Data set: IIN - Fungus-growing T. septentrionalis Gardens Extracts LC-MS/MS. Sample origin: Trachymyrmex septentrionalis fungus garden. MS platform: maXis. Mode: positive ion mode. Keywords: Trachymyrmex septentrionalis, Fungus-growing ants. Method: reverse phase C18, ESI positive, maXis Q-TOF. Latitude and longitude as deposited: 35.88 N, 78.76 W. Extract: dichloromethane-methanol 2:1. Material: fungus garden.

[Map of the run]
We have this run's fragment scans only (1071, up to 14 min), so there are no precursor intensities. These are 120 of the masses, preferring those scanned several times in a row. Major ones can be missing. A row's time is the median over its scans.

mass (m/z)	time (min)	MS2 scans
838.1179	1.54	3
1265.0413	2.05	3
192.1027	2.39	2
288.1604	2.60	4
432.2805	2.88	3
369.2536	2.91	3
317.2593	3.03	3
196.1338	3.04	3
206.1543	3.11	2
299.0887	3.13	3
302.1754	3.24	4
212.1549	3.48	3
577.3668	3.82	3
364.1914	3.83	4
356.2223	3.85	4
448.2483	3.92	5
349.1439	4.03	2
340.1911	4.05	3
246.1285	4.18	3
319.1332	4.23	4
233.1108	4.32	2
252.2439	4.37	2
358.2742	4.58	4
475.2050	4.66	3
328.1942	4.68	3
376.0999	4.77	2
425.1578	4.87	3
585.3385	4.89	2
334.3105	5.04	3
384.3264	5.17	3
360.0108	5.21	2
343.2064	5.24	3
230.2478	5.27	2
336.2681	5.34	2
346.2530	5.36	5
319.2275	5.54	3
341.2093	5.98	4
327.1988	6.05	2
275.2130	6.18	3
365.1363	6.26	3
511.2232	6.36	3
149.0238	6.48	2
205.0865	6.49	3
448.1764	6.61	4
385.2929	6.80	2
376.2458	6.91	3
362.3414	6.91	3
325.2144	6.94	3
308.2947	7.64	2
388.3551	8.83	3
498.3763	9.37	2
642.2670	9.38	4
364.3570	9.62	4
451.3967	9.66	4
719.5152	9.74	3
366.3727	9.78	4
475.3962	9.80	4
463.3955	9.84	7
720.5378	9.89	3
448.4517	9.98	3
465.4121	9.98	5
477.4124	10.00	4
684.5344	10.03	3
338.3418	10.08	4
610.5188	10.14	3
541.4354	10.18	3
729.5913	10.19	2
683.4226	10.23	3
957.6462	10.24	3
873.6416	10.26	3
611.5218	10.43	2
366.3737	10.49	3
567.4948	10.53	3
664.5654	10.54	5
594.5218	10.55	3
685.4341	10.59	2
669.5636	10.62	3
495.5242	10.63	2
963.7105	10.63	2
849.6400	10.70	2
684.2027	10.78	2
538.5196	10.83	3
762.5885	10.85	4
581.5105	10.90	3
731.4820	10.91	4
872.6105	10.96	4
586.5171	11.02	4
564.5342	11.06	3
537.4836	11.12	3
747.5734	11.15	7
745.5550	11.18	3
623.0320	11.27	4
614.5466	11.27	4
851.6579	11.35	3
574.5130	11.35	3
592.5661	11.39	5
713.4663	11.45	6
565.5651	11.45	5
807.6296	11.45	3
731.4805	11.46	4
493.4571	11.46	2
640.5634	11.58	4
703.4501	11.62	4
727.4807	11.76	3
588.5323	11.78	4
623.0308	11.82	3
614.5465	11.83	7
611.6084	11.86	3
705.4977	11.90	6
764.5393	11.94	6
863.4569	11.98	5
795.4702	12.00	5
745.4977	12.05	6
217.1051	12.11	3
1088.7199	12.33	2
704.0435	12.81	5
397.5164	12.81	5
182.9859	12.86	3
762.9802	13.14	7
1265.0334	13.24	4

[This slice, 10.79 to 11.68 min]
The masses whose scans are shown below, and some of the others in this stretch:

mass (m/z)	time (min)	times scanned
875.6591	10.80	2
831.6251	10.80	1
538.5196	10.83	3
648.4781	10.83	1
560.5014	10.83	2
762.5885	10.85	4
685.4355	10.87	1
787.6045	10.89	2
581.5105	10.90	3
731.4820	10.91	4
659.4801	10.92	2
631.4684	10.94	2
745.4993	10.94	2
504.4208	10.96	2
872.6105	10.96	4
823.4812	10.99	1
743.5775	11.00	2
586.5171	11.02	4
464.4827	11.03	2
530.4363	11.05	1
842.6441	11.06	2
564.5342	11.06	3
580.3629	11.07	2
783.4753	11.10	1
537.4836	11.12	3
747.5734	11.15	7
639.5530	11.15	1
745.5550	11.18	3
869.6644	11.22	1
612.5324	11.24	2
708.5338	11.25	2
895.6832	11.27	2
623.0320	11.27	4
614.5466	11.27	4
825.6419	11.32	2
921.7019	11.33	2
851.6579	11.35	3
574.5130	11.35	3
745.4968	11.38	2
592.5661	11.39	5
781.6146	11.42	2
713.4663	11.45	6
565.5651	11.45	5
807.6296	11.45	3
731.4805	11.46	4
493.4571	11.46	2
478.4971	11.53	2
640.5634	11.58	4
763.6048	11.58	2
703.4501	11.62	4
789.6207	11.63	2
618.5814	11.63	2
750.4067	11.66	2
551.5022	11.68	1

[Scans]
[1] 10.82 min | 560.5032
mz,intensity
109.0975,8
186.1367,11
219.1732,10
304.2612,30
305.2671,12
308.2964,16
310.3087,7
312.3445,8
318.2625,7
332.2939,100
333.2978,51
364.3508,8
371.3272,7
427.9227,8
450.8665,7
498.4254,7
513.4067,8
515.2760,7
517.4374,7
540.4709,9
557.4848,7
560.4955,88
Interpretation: C34H67NNaO3+; most likely C34H67NO3 as [M+Na]+. No structure assigned. This ion alone may not settle the call. (p = 0.91)

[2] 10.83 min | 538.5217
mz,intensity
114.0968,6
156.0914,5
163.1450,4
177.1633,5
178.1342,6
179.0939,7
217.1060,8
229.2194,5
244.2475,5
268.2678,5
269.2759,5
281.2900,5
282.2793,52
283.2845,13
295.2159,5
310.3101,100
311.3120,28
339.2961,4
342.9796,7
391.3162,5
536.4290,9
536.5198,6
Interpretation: Elutes with scan 1, and the two masses fit one molecule, C34H67NO3, as [M+Na]+ there and [M+H]+ here. The ion is then C34H68NO3+.

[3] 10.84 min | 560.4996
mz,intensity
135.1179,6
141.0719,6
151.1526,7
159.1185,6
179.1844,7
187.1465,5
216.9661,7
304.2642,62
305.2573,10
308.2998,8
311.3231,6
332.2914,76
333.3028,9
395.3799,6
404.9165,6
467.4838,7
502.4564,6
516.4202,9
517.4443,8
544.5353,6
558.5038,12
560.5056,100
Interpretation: C34H67NNaO3+; most likely C34H67NO3 as [M+Na]+. No structure assigned. This ion alone may not settle the call. (p = 0.91)

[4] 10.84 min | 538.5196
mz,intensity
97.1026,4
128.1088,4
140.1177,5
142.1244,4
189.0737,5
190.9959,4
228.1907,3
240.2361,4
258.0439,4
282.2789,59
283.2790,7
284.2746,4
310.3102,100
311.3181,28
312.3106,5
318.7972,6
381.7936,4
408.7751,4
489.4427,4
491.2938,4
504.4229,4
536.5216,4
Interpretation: Appears at about the same time as scan 1, and the two masses fit one molecule, C34H67NO3, as [M+Na]+ there and [M+H]+ here. Tentatively the lipid Cer 34:1;O2 (C34H67NO3, [M+H]+). This scan alone may not settle the call. (p = 0.53)

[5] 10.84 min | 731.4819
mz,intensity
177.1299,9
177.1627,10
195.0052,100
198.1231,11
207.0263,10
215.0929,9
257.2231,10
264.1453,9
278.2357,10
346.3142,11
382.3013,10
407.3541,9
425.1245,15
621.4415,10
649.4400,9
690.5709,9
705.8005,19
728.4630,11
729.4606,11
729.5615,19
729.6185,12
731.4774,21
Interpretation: Best ion formula, uncertain: C37H73NaO10P+.

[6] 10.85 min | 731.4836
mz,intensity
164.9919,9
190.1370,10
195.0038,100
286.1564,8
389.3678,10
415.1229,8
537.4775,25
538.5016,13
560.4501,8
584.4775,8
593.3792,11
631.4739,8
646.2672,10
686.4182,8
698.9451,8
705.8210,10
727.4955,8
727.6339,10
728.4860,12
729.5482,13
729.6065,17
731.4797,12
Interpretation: Best ion formula, uncertain: C37H73NaO10P+.

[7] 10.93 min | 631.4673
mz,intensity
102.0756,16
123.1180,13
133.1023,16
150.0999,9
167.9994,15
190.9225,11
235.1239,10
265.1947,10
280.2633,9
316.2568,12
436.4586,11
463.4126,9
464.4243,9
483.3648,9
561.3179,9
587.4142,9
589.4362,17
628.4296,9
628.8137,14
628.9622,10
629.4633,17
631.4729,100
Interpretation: Small ions: 133.1023 C10H13+, 123.1180 C9H15+.

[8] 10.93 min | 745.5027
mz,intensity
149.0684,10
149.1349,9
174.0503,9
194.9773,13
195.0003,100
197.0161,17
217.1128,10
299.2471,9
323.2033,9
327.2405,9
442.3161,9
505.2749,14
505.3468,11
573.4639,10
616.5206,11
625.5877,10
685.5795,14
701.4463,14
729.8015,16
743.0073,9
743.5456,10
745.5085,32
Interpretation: Best ion formula, uncertain: C38H75NaO10P+.

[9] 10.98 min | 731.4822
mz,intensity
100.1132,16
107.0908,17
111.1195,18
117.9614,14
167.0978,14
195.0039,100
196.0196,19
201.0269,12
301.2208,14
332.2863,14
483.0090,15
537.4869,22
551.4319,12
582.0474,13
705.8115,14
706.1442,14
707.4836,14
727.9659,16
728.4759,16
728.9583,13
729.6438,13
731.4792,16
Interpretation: Best ion formula, uncertain: C37H73NaO10P+.

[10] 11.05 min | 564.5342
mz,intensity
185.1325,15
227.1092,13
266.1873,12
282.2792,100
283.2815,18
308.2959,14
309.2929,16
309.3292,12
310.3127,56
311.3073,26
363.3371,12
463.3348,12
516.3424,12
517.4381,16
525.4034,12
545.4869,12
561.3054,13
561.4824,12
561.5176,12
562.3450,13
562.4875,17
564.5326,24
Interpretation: Best ion formula, uncertain: C36H70NO3+.

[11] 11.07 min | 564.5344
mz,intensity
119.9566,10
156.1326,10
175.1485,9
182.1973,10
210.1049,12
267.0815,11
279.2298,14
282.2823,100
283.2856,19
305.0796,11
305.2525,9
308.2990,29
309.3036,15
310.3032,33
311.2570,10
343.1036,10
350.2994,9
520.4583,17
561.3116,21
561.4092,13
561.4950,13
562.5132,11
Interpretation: Best ion formula, uncertain: C36H70NO3+. Some main peaks are unassigned, so the spectrum may be mixed.

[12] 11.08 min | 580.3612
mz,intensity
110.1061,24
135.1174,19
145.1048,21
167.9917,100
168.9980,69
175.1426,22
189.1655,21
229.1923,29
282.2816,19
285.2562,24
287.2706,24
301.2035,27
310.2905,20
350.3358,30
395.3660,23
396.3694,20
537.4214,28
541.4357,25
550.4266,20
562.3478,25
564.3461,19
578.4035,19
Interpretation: Mass differences fit H2O to 562.3478. Small ions: 135.1174 C10H15+.

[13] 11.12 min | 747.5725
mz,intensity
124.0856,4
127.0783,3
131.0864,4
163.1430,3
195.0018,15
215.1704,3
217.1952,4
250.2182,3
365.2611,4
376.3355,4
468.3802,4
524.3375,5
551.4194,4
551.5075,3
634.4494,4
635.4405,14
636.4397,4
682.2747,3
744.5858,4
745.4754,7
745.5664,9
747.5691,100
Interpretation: Small ions: 163.1430 C7H19N2O2+, 131.0864 C10H11+.

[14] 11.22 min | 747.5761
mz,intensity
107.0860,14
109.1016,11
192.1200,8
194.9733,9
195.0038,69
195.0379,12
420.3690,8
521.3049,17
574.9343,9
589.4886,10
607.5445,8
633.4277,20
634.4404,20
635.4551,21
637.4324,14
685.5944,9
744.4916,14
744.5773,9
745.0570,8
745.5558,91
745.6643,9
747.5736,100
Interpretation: Small ions: 109.1016 C8H13+, 107.0860 C8H11+.

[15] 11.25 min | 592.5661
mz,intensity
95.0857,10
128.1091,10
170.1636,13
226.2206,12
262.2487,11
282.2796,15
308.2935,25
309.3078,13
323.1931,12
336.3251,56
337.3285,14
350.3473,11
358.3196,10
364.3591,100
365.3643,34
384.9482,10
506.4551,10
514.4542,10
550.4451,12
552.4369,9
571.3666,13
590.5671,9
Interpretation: Fragments: 364.3591 C24H46NO+, 336.3251 C22H42NO+, 308.2935 C20H38NO+. Best ion formula, uncertain: C38H74NO3+. (p = 0.57)

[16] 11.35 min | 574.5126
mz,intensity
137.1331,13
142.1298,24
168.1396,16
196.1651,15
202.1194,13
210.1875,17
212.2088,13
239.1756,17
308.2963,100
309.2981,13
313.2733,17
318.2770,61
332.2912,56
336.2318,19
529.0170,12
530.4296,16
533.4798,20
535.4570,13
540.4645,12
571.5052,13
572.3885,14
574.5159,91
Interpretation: Small ions: 168.1396 C10H18NO+, 137.1331 C10H17+.

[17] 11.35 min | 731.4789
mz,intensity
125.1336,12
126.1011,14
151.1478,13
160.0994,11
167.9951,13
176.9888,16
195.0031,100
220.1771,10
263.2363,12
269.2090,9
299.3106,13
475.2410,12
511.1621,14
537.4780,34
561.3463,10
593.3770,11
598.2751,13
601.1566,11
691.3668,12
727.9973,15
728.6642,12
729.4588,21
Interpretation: Best ion formula, uncertain: C37H73NaO10P+.

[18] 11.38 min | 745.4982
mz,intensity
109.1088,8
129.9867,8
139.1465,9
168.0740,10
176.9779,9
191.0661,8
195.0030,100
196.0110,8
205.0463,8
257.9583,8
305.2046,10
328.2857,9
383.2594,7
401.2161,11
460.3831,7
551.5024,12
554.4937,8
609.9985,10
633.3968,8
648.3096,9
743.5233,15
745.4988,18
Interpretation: Assigned product ions: 383.2594 C25H35O3+, 195.0030 C3H9NaO6P+. Best ion formula, uncertain: C38H75NaO10P+.

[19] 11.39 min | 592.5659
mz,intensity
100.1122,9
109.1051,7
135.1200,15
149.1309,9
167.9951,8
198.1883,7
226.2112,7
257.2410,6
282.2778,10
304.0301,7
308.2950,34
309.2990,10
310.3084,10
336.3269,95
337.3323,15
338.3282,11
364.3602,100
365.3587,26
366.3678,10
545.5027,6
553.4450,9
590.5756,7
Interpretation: Fragments: 364.3602 C24H46NO+, 336.3269 C22H42NO+, 308.2950 C20H38NO+. Best ion formula, uncertain: C38H74NO3+. (p = 0.57)

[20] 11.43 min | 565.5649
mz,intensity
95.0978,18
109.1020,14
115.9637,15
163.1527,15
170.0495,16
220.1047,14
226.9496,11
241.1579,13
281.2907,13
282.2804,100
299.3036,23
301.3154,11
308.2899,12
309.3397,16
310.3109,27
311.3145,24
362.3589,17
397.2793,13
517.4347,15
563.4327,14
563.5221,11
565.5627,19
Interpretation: Ion formula C36H73N2O2+; adduct and structure open. This scan alone may not settle the call.

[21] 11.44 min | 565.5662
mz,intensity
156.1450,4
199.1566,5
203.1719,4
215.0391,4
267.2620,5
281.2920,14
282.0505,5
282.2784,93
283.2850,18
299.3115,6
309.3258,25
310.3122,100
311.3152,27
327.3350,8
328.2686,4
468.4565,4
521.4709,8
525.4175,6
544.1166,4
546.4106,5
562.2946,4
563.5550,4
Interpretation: [M+H]+ of C36H72N2O2; a weak lead is N-[2-(hexadecanoylamino)ethyl]octadecanamide, CCCCCCCCCCCCCCCCCC(=O)NCCNC(=O)CCCCCCCCCCCCCCC or something close to it. This scan alone may not settle the call. (p = 0.69)

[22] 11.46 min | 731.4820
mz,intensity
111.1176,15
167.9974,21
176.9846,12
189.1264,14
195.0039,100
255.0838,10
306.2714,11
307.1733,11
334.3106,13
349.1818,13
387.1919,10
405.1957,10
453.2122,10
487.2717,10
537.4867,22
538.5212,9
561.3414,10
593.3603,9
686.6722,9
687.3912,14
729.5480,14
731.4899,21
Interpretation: Assigned product ions: 307.1733 C14H27O7+, 255.0838 C10H16NaO6+, 111.1176 C8H15+. Best ion formula, uncertain: C37H73NaO10P+.

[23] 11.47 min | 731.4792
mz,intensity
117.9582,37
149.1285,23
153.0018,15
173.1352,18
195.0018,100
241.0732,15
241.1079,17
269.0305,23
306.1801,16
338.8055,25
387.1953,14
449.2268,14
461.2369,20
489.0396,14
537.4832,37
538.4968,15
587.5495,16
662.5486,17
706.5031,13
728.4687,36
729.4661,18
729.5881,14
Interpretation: Best ion formula, uncertain: C37H73NaO10P+. This scan alone may not settle the call.

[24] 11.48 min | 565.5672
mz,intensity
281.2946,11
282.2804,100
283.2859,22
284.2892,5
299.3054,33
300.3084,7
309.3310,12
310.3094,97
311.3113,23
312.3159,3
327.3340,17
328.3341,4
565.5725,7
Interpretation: Likely N-[2-(hexadecanoylamino)ethyl]octadecanamide, CCCCCCCCCCCCCCCCCC(=O)NCCNC(=O)CCCCCCCCCCCCCCC or a close isomer (C36H72N2O2, [M+H]+). (p = 0.72)

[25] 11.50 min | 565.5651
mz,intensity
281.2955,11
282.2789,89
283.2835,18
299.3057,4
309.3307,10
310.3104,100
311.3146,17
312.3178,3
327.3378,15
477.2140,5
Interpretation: Likely N-[2-(hexadecanoylamino)ethyl]octadecanamide, CCCCCCCCCCCCCCCCCC(=O)NCCNC(=O)CCCCCCCCCCCCCCC or a close isomer (C36H72N2O2, [M+H]+). This scan alone may not settle the call. (p = 0.74)

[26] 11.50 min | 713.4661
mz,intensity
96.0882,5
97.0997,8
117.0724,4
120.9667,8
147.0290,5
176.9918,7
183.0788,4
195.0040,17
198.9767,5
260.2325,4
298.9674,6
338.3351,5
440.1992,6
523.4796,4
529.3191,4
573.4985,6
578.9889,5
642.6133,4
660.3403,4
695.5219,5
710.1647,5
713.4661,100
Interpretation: Best ion formula, uncertain: C37H71NaO9P+. This ion alone may not settle the call.

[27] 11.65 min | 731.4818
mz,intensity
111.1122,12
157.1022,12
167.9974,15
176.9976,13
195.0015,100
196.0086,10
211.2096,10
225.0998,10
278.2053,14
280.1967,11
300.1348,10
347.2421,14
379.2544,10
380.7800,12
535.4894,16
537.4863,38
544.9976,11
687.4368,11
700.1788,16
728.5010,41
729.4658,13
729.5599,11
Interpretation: Assigned product ions: 347.2421 C18H35O6+, 195.0015 C3H9NaO6P+. Best ion formula, uncertain: C37H73NaO10P+.

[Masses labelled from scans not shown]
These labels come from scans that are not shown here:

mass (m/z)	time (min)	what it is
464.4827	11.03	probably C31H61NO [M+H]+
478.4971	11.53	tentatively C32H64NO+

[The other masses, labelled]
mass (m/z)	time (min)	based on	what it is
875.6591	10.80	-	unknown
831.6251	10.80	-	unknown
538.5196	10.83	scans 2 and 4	tentatively Cer 34:1;O2, C34H67NO3 [M+H]+
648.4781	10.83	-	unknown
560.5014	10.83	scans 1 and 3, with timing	probably [M+Na]+ of the molecule that gives 538.5196 (tentatively Cer 34:1;O2)
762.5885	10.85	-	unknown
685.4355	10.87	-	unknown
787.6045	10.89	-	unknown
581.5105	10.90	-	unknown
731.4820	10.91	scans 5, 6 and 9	tentatively C37H73NaO10P+
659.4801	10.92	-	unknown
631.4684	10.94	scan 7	unknown
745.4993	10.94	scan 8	tentatively C38H75NaO10P+
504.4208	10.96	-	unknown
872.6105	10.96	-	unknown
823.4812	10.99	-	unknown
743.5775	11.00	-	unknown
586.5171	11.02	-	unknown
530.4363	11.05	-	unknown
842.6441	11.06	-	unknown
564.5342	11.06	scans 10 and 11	tentatively C36H70NO3+
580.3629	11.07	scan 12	unknown
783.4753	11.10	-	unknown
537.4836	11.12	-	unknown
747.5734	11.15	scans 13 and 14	unknown
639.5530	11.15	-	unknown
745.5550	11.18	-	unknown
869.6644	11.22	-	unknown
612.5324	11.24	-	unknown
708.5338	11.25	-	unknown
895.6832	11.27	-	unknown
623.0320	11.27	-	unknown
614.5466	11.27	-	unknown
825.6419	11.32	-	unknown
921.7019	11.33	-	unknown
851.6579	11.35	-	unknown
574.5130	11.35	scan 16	unknown
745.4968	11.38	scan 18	tentatively C38H75NaO10P+
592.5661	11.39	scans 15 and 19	tentatively C38H74NO3+
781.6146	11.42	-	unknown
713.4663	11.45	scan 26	tentatively C37H71NaO9P+
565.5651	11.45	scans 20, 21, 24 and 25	likely N-[2-(hexadecanoylamino)ethyl]octadecanamide or an isomer, C36H72N2O2 [M+H]+, usually a lab contaminant
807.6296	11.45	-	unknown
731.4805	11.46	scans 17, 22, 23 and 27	tentatively C37H73NaO10P+
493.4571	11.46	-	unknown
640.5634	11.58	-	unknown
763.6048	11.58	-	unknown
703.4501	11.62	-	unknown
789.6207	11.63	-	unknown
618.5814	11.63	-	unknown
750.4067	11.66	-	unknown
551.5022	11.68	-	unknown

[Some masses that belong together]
- At 10.83 min, 2 masses probably come from one molecule, tentatively Cer 34:1;O2 (C34H67NO3): 538.5196 [M+H]+ and 560.5014 [M+Na]+.